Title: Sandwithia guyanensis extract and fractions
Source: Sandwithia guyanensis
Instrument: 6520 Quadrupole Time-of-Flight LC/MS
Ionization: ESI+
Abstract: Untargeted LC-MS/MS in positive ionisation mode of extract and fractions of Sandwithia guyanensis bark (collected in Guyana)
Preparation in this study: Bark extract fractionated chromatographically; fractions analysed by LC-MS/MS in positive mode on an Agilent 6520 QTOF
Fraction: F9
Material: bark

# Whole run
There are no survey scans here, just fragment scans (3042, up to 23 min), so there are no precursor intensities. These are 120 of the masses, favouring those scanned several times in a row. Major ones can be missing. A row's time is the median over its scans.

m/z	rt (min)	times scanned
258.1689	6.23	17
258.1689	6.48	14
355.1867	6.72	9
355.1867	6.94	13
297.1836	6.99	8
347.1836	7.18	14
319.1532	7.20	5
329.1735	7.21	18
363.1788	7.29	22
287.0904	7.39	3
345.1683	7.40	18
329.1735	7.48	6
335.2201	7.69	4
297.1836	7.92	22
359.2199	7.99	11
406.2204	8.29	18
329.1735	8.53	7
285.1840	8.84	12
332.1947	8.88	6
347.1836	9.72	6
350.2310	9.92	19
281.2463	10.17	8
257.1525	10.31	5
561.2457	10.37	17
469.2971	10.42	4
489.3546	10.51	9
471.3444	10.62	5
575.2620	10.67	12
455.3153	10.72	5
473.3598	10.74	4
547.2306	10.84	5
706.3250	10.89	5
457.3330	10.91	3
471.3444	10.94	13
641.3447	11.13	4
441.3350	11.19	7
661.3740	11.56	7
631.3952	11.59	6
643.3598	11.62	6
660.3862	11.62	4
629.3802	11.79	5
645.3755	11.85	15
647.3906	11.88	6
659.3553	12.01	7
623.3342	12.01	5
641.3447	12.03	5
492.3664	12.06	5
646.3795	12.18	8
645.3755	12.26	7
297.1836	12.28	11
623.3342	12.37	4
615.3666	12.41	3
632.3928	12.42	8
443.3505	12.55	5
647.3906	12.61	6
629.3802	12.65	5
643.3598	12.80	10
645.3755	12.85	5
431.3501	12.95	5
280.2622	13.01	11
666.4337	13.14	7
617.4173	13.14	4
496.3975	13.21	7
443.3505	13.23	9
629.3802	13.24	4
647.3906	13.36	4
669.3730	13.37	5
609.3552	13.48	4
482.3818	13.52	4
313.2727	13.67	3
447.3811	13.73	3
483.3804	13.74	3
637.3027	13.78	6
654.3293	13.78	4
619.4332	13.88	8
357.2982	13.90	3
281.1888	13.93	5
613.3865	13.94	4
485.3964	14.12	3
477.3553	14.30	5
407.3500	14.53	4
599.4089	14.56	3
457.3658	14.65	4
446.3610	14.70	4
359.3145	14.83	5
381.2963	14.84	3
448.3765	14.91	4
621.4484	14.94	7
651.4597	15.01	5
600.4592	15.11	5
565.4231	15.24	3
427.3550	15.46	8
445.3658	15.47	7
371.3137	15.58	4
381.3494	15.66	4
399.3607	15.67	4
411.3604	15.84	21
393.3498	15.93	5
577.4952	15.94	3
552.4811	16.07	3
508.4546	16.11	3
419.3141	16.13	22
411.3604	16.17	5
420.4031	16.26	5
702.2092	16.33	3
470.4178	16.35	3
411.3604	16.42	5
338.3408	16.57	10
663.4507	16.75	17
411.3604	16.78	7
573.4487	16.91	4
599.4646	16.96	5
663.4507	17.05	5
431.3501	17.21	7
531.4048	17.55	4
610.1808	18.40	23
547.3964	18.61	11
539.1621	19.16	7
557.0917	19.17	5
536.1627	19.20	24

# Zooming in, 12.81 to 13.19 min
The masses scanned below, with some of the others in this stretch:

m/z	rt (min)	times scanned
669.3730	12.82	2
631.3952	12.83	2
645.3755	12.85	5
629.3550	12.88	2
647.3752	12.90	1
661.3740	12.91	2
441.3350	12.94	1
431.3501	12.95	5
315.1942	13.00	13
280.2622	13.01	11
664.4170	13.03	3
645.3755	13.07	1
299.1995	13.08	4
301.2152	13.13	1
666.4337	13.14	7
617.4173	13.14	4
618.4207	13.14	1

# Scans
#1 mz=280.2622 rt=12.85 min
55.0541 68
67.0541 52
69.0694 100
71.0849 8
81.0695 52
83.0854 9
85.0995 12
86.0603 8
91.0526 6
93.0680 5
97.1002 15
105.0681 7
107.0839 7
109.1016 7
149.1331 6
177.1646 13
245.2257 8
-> Ion formula C18H34NO+; adduct and structure open. (p = 1.00).
Fragment ions: 245.2257 C18H29+ (loss of H2O + NH3); 177.1646 C13H21+; 149.1331 C11H17+; 109.1016 C8H13+; 86.0603 C4H8NO+; 83.0854 C6H11+; 81.0695 C6H9+; 71.0849 C5H11+; 69.0694 C5H9+; 67.0541 C5H7+; 55.0541 C4H7+

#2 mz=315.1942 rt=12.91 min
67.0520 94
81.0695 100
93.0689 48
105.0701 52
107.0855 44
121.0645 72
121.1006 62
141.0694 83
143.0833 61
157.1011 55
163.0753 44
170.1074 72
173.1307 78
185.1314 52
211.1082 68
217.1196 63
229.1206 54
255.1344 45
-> Ion formula C20H27O3+; adduct and structure open.

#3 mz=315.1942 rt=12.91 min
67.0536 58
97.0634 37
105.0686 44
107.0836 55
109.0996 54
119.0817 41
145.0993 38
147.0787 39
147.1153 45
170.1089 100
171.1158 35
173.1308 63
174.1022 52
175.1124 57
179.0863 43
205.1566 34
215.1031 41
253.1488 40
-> Ion formula C20H27O3+; adduct and structure open. Some main peaks are unassigned, so the spectrum may be mixed.

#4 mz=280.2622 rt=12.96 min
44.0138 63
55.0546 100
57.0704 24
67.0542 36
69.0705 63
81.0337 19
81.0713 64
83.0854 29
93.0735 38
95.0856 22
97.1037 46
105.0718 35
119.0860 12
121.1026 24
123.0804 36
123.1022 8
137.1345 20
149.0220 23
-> C18H34NO+; most likely C18H33NO as [M+H]+. No structure assigned. (p = 0.85).
Fragment ions: 123.0804 C8H11O+; 119.0860 C9H11+; 95.0856 C7H11+; 83.0854 C6H11+; 81.0337 C5H5O+; 69.0705 C5H9+; 67.0542 C5H7+; 57.0704 C4H9+; 55.0546 C4H7+; 44.0138 CH2NO+

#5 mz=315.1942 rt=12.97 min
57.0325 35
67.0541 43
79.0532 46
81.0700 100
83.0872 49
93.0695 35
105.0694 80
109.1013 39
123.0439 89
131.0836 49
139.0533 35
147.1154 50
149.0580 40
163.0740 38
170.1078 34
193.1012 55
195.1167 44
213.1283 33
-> Ion formula C20H27O3+; adduct and structure open.

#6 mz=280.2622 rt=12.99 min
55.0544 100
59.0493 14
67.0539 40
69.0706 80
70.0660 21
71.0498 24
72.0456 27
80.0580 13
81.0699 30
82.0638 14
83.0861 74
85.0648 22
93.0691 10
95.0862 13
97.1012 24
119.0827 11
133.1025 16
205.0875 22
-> Ion formula C18H34NO+; adduct and structure open. (p = 0.94).
Fragment ions: 97.1012 C7H13+; 95.0862 C7H11+; 93.0691 C7H9+; 85.0648 C5H9O+; 83.0861 C6H11+; 81.0699 C6H9+; 71.0498 C4H7O+; 70.0660 C4H8N+; 69.0706 C5H9+; 67.0539 C5H7+; 59.0493 C3H7O+; 55.0544 C4H7+

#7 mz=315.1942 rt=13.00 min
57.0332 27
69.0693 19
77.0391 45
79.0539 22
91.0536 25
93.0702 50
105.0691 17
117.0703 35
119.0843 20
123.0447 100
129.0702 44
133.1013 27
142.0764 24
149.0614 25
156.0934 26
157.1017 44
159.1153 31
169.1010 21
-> C20H27O3+; most likely C20H26O3 as [M+H]+. No structure assigned. (p = 0.83).
Candidates for C20H26O3 [M+H]+, with the chance of each: C#CC1(O)CCC2C3CCC45OC4C(=O)CCC5C3CCC21C (8%); C#CC1(O)CCC2C3CC(O)C4=CC(=O)CCC4C3CCC21C (5%); Estradiol acetate, CC(=O)Oc1ccc2c(c1)CCC1C2CCC2(C)C(O)CCC12 (3%); none of these (84%)
Fragment ions: 169.1010 C13H13+; 157.1017 C12H13+; 156.0934 C12H12+•; 133.1013 C10H13+; 129.0702 C10H9+; 123.0447 C7H7O2+; 117.0703 C9H9+; 105.0691 C8H9+; 93.0702 C7H9+; 91.0536 C7H7+; 79.0539 C6H7+; 77.0391 C6H5+; 69.0693 C5H9+; 57.0332 C3H5O+

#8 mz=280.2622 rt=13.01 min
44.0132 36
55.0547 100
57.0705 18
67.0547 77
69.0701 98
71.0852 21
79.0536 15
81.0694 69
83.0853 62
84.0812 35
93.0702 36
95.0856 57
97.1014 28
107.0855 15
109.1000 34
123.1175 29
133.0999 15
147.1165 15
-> Tentatively the lipid FA 18:2 amide (C18H33NO, [M+H]+). (p = 0.62).
Fragment ions: 147.1165 C11H15+; 123.1175 C9H15+; 107.0855 C8H11+; 97.1014 C7H13+; 95.0856 C7H11+; 93.0702 C7H9+; 84.0812 C5H10N+; 83.0853 C6H11+; 81.0694 C6H9+; 79.0536 C6H7+; 71.0852 C5H11+; 69.0701 C5H9+; 67.0547 C5H7+; 57.0705 C4H9+; 55.0547 C4H7+; 44.0132 CH2NO+

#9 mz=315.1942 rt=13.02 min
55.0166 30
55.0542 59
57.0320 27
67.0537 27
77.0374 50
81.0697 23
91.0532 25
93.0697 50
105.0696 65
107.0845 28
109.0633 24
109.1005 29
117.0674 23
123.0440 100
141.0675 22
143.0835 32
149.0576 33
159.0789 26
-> Ion formula C20H27O3+; adduct and structure open.

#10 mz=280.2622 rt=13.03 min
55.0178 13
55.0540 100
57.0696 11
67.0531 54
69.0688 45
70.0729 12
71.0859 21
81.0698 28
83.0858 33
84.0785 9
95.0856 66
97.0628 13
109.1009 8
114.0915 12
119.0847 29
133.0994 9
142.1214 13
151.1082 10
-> Ion formula C18H34NO+; adduct and structure open. (p = 1.00).
Fragment ions: 119.0847 C9H11+; 114.0915 C6H12NO+; 109.1009 C8H13+; 95.0856 C7H11+; 83.0858 C6H11+; 81.0698 C6H9+; 71.0859 C5H11+; 57.0696 C4H9+; 55.0540 C4H7+; 55.0178 C3H3O+

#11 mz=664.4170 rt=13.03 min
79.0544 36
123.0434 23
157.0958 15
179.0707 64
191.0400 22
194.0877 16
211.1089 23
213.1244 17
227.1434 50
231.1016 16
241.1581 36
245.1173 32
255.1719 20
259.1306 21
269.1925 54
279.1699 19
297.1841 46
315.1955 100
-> Low-mass fragments fit 79.0544 C6H7+. Formula: undetermined. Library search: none.

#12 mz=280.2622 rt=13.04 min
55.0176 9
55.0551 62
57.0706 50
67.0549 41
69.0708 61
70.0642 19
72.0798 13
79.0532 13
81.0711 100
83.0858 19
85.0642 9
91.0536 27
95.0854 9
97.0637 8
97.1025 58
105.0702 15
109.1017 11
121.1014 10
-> Ion formula C18H34NO+; adduct and structure open. (p = 0.98). Class: Fatty Acyls. This scan alone may not settle the call.
Fragment ions: 121.1014 C9H13+; 109.1017 C8H13+; 105.0702 C8H9+; 95.0854 C7H11+; 91.0536 C7H7+; 85.0642 C5H9O+; 83.0858 C6H11+; 70.0642 C4H8N+; 69.0708 C5H9+; 67.0549 C5H7+; 57.0706 C4H9+; 55.0551 C4H7+; 55.0176 C3H3O+

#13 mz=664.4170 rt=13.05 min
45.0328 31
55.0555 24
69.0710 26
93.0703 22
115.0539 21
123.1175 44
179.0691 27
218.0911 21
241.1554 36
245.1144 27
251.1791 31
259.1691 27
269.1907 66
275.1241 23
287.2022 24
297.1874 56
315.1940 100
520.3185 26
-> Low-mass fragments fit 123.1175 C9H15+, 115.0539 C9H7+, 93.0703 C7H9+, 45.0328 C2H5O+. Formula: undetermined. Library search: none.

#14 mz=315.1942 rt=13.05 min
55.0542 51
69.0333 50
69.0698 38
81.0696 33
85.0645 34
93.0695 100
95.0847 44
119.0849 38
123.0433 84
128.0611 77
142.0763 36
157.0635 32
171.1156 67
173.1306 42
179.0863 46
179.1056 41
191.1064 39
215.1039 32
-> Ion formula C20H27O3+; adduct and structure open. (p = 0.99).
Fragment ions: 191.1064 C12H15O2+; 123.0433 C7H7O2+; 119.0849 C9H11+; 95.0847 C7H11+; 93.0695 C7H9+; 85.0645 C5H9O+; 81.0696 C6H9+; 69.0698 C5H9+; 69.0333 C4H5O+; 55.0542 C4H7+

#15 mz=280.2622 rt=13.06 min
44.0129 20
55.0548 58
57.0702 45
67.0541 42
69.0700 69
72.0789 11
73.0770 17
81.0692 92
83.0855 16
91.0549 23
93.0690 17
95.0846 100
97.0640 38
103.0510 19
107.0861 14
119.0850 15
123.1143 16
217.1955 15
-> Ion formula C18H34NO+; adduct and structure open. (p = 1.00).
Fragment ions: 217.1955 C16H25+; 119.0850 C9H11+; 107.0861 C8H11+; 97.0640 C6H9O+; 95.0846 C7H11+; 93.0690 C7H9+; 91.0549 C7H7+; 83.0855 C6H11+; 81.0692 C6H9+; 69.0700 C5H9+; 67.0541 C5H7+; 57.0702 C4H9+; 55.0548 C4H7+; 44.0129 CH2NO+

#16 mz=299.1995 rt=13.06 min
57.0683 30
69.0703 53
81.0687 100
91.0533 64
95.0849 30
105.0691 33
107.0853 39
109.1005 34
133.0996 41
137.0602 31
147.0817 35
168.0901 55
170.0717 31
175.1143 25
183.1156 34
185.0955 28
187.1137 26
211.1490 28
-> Ion formula probably C20H27O2+.

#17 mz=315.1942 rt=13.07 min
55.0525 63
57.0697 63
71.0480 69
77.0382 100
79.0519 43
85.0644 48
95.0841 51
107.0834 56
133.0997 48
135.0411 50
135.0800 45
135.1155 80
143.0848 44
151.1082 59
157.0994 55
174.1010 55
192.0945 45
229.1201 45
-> Ion formula C20H27O3+; adduct and structure open. Some main peaks are unassigned, so the spectrum may be mixed.

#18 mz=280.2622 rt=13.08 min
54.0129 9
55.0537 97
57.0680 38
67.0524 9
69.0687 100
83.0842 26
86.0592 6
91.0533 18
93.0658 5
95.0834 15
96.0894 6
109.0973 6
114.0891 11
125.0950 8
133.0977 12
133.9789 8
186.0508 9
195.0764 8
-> Ion formula probably C18H34NO+.

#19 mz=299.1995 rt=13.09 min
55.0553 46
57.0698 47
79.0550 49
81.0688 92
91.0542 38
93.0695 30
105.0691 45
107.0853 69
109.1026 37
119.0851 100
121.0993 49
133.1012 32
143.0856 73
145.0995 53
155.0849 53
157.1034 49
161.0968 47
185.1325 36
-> Ion formula C20H27O2+; adduct and structure open. (p = 1.00).
Fragment ions: 185.1325 C14H17+; 161.0968 C11H13O+; 155.0849 C12H11+; 143.0856 C11H11+; 133.1012 C10H13+; 119.0851 C9H11+; 107.0853 C8H11+; 105.0691 C8H9+; 93.0695 C7H9+; 91.0542 C7H7+; 79.0550 C6H7+; 57.0698 C4H9+

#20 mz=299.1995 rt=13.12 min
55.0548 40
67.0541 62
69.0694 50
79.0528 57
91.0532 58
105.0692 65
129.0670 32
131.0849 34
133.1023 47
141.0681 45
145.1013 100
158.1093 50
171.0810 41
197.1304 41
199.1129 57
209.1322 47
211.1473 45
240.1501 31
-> Ion formula C20H27O2+; adduct and structure open. (p = 1.00).
Fragment ions: 240.1501 C17H20O+•; 211.1473 C16H19+ (loss of C4H8O2); 209.1322 C16H17+ (loss of C4H10O2); 171.0810 C12H11O+; 158.1093 C12H14+•; 145.1013 C11H13+; 131.0849 C10H11+; 105.0692 C8H9+; 69.0694 C5H9+; 67.0541 C5H7+; 55.0548 C4H7+

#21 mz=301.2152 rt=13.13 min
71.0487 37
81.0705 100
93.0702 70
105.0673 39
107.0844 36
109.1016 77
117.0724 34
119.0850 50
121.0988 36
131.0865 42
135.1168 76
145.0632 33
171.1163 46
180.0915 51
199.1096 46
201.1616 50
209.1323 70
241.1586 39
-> Ion formula C20H29O2+; adduct and structure open.

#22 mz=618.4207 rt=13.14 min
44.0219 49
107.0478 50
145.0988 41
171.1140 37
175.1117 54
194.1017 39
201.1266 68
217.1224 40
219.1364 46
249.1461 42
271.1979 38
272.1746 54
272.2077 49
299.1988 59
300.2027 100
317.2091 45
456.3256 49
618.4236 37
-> Ion formula probably C40H57O5+. What was isolated is the M+1 isotope of that ion.

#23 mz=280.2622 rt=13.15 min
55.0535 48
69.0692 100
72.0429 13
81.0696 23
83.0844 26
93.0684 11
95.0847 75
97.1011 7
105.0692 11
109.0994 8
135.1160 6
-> Ion formula C18H34NO+; adduct and structure open. (p = 1.00).
Fragment ions: 135.1160 C10H15+; 105.0692 C8H9+; 97.1011 C7H13+; 95.0847 C7H11+; 81.0696 C6H9+; 69.0692 C5H9+; 55.0535 C4H7+

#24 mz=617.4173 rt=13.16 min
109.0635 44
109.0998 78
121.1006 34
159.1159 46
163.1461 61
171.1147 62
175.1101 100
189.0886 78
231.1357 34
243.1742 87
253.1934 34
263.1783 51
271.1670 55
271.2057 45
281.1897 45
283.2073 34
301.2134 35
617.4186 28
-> Ion formula probably C40H57O5+. This scan alone may not settle the call.

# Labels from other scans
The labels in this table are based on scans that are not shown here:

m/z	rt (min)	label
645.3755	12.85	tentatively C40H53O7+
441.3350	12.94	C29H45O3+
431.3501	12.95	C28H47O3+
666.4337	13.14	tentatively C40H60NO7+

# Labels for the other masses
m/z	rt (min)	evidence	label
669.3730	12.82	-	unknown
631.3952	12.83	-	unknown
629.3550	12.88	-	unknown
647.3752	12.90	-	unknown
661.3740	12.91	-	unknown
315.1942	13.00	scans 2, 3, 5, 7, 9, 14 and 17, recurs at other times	probably C20H26O3 [M+H]+ (perhaps background, or a peak's tail)
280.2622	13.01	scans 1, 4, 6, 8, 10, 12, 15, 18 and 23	tentatively FA 18:2 amide, C18H33NO [M+H]+
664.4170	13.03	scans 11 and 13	unknown
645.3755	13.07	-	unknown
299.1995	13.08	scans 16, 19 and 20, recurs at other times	tentatively C20H27O2+ (perhaps background, or a peak's tail)
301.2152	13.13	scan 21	probably C20H29O2+
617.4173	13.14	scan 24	tentatively C40H57O5+
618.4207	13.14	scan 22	perhaps an isotope peak of C40H57O5+